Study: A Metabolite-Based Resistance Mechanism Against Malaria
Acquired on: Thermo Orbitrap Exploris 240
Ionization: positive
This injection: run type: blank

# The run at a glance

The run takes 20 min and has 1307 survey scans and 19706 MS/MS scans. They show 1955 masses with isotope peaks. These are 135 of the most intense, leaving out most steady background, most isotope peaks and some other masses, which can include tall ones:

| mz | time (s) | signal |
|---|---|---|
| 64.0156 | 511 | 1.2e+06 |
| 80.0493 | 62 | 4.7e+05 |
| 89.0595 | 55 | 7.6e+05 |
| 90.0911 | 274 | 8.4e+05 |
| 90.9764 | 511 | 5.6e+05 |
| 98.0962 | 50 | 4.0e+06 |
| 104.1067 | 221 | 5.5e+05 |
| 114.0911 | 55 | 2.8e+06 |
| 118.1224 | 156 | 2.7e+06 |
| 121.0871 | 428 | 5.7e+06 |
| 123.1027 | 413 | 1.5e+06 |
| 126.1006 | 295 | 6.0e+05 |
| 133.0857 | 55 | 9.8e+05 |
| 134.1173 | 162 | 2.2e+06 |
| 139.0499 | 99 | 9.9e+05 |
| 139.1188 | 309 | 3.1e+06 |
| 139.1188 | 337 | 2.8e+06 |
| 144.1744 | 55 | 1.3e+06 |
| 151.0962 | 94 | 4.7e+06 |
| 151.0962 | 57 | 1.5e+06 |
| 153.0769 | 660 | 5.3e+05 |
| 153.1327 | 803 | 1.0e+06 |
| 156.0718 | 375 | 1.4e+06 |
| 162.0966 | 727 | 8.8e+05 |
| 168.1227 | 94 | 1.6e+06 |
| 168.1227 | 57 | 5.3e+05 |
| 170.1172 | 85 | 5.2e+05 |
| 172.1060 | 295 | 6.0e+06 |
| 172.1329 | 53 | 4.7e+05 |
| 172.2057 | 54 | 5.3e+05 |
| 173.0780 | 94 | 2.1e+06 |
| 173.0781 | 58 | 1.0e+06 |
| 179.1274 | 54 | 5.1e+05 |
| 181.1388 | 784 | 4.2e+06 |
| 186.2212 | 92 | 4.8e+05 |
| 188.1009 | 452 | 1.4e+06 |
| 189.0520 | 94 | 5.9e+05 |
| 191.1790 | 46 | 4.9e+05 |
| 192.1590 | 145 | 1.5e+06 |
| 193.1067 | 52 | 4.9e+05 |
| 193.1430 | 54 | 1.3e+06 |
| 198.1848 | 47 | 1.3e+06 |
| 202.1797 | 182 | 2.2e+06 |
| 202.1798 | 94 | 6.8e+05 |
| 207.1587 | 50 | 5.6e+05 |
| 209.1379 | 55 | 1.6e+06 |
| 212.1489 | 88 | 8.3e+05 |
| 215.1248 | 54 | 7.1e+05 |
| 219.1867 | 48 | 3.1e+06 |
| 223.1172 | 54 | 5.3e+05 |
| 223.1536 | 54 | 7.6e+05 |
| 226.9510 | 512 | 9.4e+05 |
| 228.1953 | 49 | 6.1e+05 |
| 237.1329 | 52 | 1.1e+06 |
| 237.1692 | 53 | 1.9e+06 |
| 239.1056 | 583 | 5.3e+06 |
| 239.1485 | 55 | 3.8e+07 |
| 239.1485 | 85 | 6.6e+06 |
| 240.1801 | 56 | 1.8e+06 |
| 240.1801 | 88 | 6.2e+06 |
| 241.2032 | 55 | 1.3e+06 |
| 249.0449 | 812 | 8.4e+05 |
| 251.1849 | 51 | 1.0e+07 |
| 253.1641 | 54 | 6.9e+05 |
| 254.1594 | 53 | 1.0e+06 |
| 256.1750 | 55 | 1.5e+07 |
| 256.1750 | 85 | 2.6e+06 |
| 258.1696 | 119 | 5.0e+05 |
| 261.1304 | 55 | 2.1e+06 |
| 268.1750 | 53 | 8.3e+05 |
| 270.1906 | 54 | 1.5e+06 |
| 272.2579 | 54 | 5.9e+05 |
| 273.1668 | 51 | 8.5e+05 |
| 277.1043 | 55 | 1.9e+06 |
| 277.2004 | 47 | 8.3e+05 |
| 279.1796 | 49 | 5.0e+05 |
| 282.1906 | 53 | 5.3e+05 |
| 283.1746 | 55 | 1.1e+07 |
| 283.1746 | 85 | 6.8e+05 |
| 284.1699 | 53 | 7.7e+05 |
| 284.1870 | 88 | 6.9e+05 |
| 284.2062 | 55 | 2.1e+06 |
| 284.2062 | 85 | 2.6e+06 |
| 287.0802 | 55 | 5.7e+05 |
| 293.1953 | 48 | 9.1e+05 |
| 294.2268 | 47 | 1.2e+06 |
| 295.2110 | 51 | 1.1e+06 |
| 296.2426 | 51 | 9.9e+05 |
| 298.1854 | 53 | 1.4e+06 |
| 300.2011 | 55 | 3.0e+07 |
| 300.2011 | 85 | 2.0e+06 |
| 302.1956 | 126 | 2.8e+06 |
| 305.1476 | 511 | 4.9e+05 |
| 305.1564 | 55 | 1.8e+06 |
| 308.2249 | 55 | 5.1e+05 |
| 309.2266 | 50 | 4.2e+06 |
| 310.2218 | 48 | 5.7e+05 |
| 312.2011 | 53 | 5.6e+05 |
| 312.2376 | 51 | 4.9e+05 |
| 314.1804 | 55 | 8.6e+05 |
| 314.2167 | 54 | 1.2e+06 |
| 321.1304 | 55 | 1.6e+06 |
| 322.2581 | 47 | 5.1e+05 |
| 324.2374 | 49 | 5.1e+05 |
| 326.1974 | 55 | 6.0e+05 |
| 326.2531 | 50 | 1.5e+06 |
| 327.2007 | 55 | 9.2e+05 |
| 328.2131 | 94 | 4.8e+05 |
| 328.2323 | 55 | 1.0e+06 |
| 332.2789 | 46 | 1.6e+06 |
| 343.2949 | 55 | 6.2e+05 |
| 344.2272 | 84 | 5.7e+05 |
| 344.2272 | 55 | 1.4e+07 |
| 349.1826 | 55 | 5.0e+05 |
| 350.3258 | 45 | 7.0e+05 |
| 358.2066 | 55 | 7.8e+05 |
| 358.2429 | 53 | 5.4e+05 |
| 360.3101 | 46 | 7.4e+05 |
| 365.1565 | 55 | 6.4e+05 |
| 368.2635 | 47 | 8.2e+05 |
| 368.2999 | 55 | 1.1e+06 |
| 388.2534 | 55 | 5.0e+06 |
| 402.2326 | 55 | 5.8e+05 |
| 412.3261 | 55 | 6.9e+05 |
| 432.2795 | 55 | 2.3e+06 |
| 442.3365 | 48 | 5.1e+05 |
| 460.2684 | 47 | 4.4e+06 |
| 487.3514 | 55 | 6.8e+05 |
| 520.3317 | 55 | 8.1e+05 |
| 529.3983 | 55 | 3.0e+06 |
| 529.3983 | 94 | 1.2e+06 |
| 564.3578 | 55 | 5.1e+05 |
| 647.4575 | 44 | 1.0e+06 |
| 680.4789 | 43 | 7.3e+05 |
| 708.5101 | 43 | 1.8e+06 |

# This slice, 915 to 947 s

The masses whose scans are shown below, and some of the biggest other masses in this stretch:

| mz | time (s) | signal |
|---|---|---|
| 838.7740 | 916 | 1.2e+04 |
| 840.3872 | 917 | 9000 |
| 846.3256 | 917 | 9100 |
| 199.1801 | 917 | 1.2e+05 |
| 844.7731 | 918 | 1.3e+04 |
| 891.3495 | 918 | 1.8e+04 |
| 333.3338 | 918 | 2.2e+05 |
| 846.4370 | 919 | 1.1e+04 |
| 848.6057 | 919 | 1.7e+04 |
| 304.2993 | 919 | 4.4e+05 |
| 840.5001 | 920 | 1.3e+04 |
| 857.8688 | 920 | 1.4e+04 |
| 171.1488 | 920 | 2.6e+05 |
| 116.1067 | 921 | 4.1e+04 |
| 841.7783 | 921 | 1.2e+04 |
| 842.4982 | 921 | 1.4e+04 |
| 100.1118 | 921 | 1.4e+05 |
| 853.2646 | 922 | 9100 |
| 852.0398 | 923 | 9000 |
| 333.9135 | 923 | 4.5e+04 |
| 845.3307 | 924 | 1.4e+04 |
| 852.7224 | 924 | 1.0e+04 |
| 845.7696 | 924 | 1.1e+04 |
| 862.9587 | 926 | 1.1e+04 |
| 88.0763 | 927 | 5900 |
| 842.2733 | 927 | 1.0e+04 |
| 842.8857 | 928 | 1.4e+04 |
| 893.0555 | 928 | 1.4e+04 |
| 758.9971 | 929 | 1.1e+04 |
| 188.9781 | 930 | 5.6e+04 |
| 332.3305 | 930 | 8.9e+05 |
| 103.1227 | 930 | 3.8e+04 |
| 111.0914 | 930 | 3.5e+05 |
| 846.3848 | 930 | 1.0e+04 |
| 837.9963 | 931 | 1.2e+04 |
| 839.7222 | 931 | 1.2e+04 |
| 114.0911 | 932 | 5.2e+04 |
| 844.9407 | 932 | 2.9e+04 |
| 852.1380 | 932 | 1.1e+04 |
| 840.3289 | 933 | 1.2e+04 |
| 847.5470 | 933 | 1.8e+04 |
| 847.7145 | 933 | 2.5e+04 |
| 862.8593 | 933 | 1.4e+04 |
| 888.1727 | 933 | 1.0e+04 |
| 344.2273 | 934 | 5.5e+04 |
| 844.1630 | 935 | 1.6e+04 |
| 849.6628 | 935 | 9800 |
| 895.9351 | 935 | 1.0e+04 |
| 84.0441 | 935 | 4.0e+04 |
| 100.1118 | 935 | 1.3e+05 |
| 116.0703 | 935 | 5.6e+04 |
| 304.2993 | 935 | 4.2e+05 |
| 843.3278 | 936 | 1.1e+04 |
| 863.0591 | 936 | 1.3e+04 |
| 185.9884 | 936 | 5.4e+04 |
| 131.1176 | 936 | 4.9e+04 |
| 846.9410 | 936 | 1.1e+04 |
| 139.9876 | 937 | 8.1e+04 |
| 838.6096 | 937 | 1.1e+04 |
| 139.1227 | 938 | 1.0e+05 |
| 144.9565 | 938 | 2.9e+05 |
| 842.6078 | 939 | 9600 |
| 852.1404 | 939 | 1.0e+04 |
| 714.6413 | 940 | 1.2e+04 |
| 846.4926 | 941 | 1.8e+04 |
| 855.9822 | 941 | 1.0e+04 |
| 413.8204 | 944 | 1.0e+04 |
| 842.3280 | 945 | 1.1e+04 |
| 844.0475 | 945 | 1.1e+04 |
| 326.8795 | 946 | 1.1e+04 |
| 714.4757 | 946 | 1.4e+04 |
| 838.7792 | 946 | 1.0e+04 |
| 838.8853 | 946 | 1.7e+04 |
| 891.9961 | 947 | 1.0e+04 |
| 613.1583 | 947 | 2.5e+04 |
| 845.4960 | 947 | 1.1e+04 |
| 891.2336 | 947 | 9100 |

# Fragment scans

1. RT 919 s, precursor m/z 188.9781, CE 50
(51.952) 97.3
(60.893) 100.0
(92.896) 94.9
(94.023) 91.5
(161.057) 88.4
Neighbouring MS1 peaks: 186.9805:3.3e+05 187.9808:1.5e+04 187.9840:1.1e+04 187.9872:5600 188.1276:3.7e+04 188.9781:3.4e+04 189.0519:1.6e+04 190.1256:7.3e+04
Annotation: Likely inorganic or metal-containing ion. (p = 0.65)

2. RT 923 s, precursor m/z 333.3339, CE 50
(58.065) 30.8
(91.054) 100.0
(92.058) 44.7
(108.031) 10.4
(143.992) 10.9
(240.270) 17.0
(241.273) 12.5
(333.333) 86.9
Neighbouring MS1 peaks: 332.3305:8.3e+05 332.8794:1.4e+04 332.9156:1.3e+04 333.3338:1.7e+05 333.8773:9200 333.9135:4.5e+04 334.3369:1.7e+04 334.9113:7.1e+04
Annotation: Likely Benzyl-dimethyl-tetradecylammonium, CCCCCCCCCCCCCC[N+](C)(C)Cc1ccccc1 or a close isomer (C23H42N, [M]+). (p = 0.90) Class: Benzene and substituted derivatives. What was isolated is the M+1 isotope of that ion.

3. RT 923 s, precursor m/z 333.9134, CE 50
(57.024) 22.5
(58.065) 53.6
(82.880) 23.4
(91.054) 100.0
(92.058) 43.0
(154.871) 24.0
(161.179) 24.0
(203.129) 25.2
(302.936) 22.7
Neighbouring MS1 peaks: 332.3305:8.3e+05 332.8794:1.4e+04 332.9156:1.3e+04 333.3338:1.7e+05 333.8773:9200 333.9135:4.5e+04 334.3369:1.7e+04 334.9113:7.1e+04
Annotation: Unassigned.

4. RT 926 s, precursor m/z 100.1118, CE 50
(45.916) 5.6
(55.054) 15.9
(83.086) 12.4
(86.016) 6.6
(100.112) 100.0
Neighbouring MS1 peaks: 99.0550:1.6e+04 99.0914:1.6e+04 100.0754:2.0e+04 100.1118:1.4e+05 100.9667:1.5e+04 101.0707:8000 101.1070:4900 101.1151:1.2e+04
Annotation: Ion formula C6H14N+; adduct and structure open. (p = 1.00).
Peaks:
- 100.112 C6H14N+ precursor
- 83.086 C6H11+ (NH3 lost)
- 55.054 C4H7+ (C2H7N lost)

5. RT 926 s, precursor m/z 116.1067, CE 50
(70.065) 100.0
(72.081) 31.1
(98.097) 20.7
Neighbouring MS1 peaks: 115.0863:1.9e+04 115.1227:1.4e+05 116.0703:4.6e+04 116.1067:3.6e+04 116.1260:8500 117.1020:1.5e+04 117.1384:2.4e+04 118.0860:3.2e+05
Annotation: Ion formula C6H14NO+; adduct and structure open. (p = 1.00).
Peaks:
- 98.097 C6H12N+ (H2O lost)
- 72.081 C4H10N+ (C2H4O lost)
- 70.065 C4H8N+ (C2H6O lost)

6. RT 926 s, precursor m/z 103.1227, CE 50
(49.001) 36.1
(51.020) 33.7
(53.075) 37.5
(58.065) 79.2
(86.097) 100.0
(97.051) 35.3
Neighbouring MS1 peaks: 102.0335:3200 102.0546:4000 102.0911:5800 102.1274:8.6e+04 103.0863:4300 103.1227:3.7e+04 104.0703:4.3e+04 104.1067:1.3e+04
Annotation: Ion C5H15N2+, likely [M+H]+ of C5H14N2; structure open. (p = 0.99). Class: Organonitrogen compounds.
Peaks:
- 86.097 C5H12N+ (NH3 lost)
- 58.065 C3H8N+ (C2H7N lost)
Candidates for C5H14N2 [M+H]+, with the chance of each:
- Dimethylaminopropylamine, CN(C)CCCN: 0.27
- Cadaverine, NCCCCCN: 0.05
- none of these: 0.68

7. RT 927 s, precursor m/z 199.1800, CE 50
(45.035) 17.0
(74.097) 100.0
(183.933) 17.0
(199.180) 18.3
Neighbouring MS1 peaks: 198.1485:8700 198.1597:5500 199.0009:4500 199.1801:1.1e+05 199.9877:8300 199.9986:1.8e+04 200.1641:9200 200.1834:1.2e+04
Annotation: Ion formula C11H23N2O+; adduct and structure open. (p = 0.90).
Peaks:
- 199.180 C11H23N2O+ precursor
- 74.097 C4H12N+ (C7H11NO lost)

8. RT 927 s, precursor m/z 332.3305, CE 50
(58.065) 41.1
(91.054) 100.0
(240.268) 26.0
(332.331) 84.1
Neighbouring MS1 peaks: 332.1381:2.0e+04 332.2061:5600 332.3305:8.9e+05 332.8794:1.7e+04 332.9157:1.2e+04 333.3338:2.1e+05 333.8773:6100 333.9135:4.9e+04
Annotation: [M]+ of C23H42N: Benzyl-dimethyl-tetradecylammonium, CCCCCCCCCCCCCC[N+](C)(C)Cc1ccccc1, or an isomer much like it. (p = 0.97).
Peaks:
- 332.331 C23H42N+ precursor
- 240.268 C16H34N+ (C7H8 lost)
- 91.054 C7H7+
- 58.065 C3H8N+

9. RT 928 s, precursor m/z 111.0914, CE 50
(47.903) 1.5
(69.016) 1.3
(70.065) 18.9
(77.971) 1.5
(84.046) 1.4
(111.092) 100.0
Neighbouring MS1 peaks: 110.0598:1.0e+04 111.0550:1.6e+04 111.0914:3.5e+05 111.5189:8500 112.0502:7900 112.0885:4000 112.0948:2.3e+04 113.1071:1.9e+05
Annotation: Ion formula C6H11N2+; adduct and structure open. (p = 0.99).
Peaks:
- 111.092 C6H11N2+ precursor
- 70.065 C4H8N+ (C2H3N lost)

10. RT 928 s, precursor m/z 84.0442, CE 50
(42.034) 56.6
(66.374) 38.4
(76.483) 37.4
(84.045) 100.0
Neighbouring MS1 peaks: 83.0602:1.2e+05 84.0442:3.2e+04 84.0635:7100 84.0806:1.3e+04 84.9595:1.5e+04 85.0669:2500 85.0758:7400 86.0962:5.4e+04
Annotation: Ion formula C4H6NO+; adduct and structure open. May be an in-source fragment.

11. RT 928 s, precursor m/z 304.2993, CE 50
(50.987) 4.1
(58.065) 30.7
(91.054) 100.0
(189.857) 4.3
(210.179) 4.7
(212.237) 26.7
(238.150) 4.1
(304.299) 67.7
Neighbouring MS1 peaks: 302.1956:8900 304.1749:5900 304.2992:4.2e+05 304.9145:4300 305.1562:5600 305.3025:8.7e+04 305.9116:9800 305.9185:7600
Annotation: Ion formula C21H38N+; adduct and structure open. (p = 1.00).
Peaks:
- 304.299 C21H38N+ precursor
- 212.237 C14H30N+ (C7H8 lost)
- 91.054 C7H7+
- 58.065 C3H8N+

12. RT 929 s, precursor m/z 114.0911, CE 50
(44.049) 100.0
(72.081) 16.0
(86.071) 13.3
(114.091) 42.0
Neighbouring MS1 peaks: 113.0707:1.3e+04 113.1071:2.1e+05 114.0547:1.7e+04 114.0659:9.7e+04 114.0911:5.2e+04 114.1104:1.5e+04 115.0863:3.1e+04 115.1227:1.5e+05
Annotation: Ion formula C6H12NO+; adduct and structure open. (p = 0.99).
Peaks:
- 114.091 C6H12NO+ precursor
- 72.081 C4H10N+ (C2H2O lost)
- 44.049 C2H6N+ (C4H6O lost)

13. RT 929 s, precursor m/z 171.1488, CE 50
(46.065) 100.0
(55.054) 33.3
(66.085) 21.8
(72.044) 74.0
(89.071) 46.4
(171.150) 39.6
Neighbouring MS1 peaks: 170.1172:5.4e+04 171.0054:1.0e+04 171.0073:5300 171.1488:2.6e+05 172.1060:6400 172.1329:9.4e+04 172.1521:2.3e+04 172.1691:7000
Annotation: Ion C9H19N2O+, likely [M+H]+ of C9H18N2O; structure open. (p = 0.99).
Peaks:
- 171.150 C9H19N2O+ precursor
- 89.071 C3H9N2O+ (C6H10 lost)
- 72.044 C3H6NO+ (C6H13N lost)
- 55.054 C4H7+ (C5H12N2O lost)
- 46.065 C2H8N+ (C7H11NO lost)
Candidates for C9H18N2O [M+H]+, with the chance of each:
- 3-Cyclohexyl-1,1-dimethylurea, CN(C)C(=O)NC1CCCCC1: 0.31
- none of these: 0.69

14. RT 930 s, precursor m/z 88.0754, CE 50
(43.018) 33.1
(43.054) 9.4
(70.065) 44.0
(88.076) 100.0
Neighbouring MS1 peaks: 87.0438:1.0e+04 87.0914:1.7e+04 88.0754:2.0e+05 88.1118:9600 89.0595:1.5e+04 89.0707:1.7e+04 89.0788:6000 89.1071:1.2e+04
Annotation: Ion C4H10NO+, likely [M+H]+ of C4H9NO; structure open. (p = 0.93).
Peaks:
- 88.076 C4H10NO+ precursor
- 70.065 C4H8N+ (H2O lost)
- 43.054 C3H7+ (CH3NO lost)
- 43.018 C2H3O+ (C2H7N lost)

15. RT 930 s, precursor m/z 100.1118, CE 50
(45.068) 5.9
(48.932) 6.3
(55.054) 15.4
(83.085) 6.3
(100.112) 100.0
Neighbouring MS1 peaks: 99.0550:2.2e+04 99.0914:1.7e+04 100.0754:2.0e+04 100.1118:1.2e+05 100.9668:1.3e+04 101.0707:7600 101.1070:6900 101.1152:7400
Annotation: Ion formula C6H14N+; adduct and structure open. (p = 1.00).
Peaks:
- 100.112 C6H14N+ precursor
- 83.085 C6H11+ (NH3 lost)
- 55.054 C4H7+ (C2H7N lost)

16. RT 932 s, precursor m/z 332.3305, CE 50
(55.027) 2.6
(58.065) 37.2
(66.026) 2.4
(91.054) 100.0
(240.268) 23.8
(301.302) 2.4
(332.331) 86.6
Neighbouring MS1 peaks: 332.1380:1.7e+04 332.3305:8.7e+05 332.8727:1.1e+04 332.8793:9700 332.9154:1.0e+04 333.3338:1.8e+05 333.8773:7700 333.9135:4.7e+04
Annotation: Ion formula C23H42N+; adduct and structure open. (p = 1.00). Class: Benzene and substituted derivatives.
Peaks:
- 332.331 C23H42N+ precursor
- 240.268 C16H34N+ (C7H8 lost)
- 91.054 C7H7+
- 58.065 C3H8N+

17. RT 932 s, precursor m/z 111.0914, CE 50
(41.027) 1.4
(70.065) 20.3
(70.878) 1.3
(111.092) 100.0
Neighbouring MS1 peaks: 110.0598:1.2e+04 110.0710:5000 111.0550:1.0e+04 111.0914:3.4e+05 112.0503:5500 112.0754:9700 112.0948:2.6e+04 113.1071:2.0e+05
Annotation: Ion formula C6H11N2+; adduct and structure open. (p = 0.98).
Peaks:
- 111.092 C6H11N2+ precursor
- 70.065 C4H8N+ (C2H3N lost)

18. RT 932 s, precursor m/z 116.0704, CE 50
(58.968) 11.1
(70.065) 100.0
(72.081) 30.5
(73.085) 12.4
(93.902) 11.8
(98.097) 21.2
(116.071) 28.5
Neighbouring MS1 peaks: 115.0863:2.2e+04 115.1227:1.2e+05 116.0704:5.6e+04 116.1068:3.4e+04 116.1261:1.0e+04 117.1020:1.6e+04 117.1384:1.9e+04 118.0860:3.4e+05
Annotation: C5H9NO2, seen as [M+H]+; assigned to Proline, O=C(O)C1CCCN1. (p = 0.92).
Peaks:
- 116.071 C5H10NO2+ precursor
- 72.081 C4H10N+ (CO2 lost)
- 70.065 C4H8N+ pyrrolinium (proline/pyrrolidine immonium)
Candidates for C5H9NO2 [M+H]+, with the chance of each:
- Proline, O=C(O)C1CCCN1: 0.92
- none of these: 0.08

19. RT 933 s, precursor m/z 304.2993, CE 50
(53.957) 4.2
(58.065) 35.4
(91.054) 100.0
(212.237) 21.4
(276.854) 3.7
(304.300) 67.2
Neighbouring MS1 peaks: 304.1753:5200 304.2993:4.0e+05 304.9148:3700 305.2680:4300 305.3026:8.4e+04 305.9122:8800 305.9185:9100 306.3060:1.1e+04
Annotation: Ion formula C21H38N+; adduct and structure open. (p = 1.00).
Peaks:
- 304.300 C21H38N+ precursor
- 212.237 C14H30N+ (C7H8 lost)
- 91.054 C7H7+
- 58.065 C3H8N+

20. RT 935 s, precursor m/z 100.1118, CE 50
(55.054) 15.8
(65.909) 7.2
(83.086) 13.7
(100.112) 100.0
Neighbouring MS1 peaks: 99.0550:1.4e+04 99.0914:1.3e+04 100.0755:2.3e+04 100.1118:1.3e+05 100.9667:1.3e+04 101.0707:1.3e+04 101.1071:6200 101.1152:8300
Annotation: Ion formula C6H14N+; adduct and structure open. (p = 1.00).
Peaks:
- 100.112 C6H14N+ precursor
- 83.086 C6H11+ (NH3 lost)
- 55.054 C4H7+ (C2H7N lost)

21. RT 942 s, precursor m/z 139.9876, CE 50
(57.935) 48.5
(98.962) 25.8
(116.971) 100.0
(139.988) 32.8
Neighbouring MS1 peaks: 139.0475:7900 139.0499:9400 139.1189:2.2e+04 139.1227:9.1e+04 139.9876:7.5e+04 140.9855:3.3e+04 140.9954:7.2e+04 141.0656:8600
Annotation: Likely inorganic or metal-containing ion. (p = 0.80)

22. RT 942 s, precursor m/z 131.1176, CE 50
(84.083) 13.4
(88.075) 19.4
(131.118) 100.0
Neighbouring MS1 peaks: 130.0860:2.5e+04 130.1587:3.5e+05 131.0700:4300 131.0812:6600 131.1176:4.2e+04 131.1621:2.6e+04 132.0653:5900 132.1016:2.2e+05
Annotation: Ion formula C6H15N2O+; adduct and structure open. A better scan would help confirm this. (p = 0.98).
Peaks:
- 131.118 C6H15N2O+ precursor
- 88.075 C4H10NO+ (C2H5N lost)

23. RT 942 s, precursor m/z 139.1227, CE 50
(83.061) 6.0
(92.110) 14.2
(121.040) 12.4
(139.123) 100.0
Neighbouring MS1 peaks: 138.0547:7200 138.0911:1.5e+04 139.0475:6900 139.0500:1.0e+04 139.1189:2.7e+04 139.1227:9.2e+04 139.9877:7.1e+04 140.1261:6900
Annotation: Ion formula C8H15N2+; adduct and structure open.

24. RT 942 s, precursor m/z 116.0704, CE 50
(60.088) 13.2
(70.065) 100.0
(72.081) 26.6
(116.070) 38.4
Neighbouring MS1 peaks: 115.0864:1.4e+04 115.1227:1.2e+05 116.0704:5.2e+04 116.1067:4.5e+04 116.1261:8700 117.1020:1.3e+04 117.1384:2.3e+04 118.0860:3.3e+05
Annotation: Ion C5H10NO2+, likely [M+H]+ of C5H9NO2; structure open. (p = 0.79) The spectrum may be mixed.
Peaks:
- 116.070 C5H10NO2+ precursor
- 72.081 C4H10N+ (CO2 lost)
- 70.065 C4H8N+ (CH2O2 lost)
Candidates for C5H9NO2 [M+H]+, with the chance of each:
- Proline, O=C(O)C1CCCN1: 0.26
- 3-amino-4,4-dimethyloxetan-2-one, CC1(C)OC(=O)C1N: 0.04
- Allylglycine, C=CCC(N)C(=O)O: 0.03
- none of these: 0.67

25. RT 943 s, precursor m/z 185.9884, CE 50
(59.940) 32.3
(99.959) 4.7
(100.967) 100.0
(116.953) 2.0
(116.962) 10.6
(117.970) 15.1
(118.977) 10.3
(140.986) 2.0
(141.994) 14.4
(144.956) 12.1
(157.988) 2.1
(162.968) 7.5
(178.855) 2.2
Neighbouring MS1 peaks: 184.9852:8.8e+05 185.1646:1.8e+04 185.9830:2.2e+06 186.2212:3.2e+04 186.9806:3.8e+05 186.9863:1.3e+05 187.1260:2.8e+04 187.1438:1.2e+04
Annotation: Likely inorganic or metal-containing ion. (p = 0.80) The spectrum may be mixed.

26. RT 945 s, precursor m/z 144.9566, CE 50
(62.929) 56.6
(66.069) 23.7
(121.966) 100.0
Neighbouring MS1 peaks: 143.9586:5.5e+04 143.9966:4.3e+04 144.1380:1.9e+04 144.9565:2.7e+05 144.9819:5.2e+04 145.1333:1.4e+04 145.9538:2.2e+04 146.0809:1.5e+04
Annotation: Likely inorganic or metal-containing ion. A better scan would help confirm this. (p = 0.78)

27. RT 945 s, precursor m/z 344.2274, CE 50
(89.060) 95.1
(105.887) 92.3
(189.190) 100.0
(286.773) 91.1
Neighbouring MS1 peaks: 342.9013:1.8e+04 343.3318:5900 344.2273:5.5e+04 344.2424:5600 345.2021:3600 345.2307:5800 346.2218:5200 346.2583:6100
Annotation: Tentative composition C14H34NO8+. Much of the strong signal is not assigned to this ion.

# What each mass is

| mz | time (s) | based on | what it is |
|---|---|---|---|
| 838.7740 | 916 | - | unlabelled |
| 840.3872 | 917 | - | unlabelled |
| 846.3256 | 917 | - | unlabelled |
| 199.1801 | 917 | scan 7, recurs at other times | C11H23N2O+ (perhaps background, or a peak's tail) |
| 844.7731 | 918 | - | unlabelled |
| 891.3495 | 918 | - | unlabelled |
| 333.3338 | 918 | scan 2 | perhaps an isotope peak of C23H42N+ |
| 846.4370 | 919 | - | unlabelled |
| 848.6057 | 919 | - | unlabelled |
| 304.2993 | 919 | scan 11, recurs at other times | C21H38N+ (perhaps background, or a peak's tail) |
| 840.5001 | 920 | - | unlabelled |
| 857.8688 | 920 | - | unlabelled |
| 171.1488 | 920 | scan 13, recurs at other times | probably C9H18N2O [M+H]+ (perhaps background, or a peak's tail) |
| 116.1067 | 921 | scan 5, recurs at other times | C6H14NO+ (perhaps background, or a peak's tail) |
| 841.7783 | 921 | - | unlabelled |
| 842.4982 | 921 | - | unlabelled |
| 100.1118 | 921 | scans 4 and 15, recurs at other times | C6H14N+ (perhaps background, or a peak's tail) |
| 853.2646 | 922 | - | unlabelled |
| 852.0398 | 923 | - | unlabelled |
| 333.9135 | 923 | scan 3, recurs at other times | unlabelled (perhaps background, or a peak's tail) |
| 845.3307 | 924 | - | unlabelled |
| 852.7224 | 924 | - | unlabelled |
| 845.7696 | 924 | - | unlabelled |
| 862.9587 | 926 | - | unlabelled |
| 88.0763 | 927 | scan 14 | probably C4H9NO [M+H]+ |
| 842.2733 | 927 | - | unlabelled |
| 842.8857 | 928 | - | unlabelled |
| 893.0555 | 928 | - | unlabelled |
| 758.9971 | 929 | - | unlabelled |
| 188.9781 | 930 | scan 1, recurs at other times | probably an inorganic or metal-containing ion (perhaps background, or a peak's tail) |
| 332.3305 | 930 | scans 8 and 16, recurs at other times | Benzyl-dimethyl-tetradecylammonium or an isomer, C23H42N [M]+, usually a lab contaminant (perhaps background, or a peak's tail) |
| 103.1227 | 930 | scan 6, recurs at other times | probably C5H14N2 [M+H]+ (perhaps background, or a peak's tail) |
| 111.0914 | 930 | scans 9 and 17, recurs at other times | C6H11N2+ (perhaps background, or a peak's tail) |
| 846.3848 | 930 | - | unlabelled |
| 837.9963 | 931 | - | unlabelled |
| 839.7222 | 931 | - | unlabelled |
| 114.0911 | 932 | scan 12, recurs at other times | C6H12NO+ (perhaps background, or a peak's tail) |
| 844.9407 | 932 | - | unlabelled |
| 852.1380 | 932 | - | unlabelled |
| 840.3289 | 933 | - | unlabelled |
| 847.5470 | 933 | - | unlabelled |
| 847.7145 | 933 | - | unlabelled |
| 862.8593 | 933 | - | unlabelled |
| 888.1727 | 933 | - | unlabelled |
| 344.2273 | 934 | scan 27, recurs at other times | tentatively C14H34NO8+ (the spectrum may be mixed) (perhaps background, or a peak's tail) |
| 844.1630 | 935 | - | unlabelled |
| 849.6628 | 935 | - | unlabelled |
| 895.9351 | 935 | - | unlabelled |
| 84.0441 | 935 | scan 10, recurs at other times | probably C4H6NO+ (perhaps background, or a peak's tail) |
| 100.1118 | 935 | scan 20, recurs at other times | C6H14N+ (perhaps background, or a peak's tail) |
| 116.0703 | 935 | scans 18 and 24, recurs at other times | Proline, C5H9NO2 [M+H]+ (perhaps background, or a peak's tail) |
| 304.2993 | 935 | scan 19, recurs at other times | C21H38N+ (perhaps background, or a peak's tail) |
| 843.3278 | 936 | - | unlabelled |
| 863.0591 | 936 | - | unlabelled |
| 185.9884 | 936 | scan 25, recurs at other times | probably an inorganic or metal-containing ion (perhaps background, or a peak's tail) |
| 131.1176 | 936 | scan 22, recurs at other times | probably C6H15N2O+ (perhaps background, or a peak's tail) |
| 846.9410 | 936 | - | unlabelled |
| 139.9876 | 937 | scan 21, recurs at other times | probably an inorganic or metal-containing ion (perhaps background, or a peak's tail) |
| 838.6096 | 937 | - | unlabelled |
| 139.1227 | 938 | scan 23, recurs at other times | probably C8H15N2+ (perhaps background, or a peak's tail) |
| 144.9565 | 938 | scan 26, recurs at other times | probably an inorganic or metal-containing ion (perhaps background, or a peak's tail) |
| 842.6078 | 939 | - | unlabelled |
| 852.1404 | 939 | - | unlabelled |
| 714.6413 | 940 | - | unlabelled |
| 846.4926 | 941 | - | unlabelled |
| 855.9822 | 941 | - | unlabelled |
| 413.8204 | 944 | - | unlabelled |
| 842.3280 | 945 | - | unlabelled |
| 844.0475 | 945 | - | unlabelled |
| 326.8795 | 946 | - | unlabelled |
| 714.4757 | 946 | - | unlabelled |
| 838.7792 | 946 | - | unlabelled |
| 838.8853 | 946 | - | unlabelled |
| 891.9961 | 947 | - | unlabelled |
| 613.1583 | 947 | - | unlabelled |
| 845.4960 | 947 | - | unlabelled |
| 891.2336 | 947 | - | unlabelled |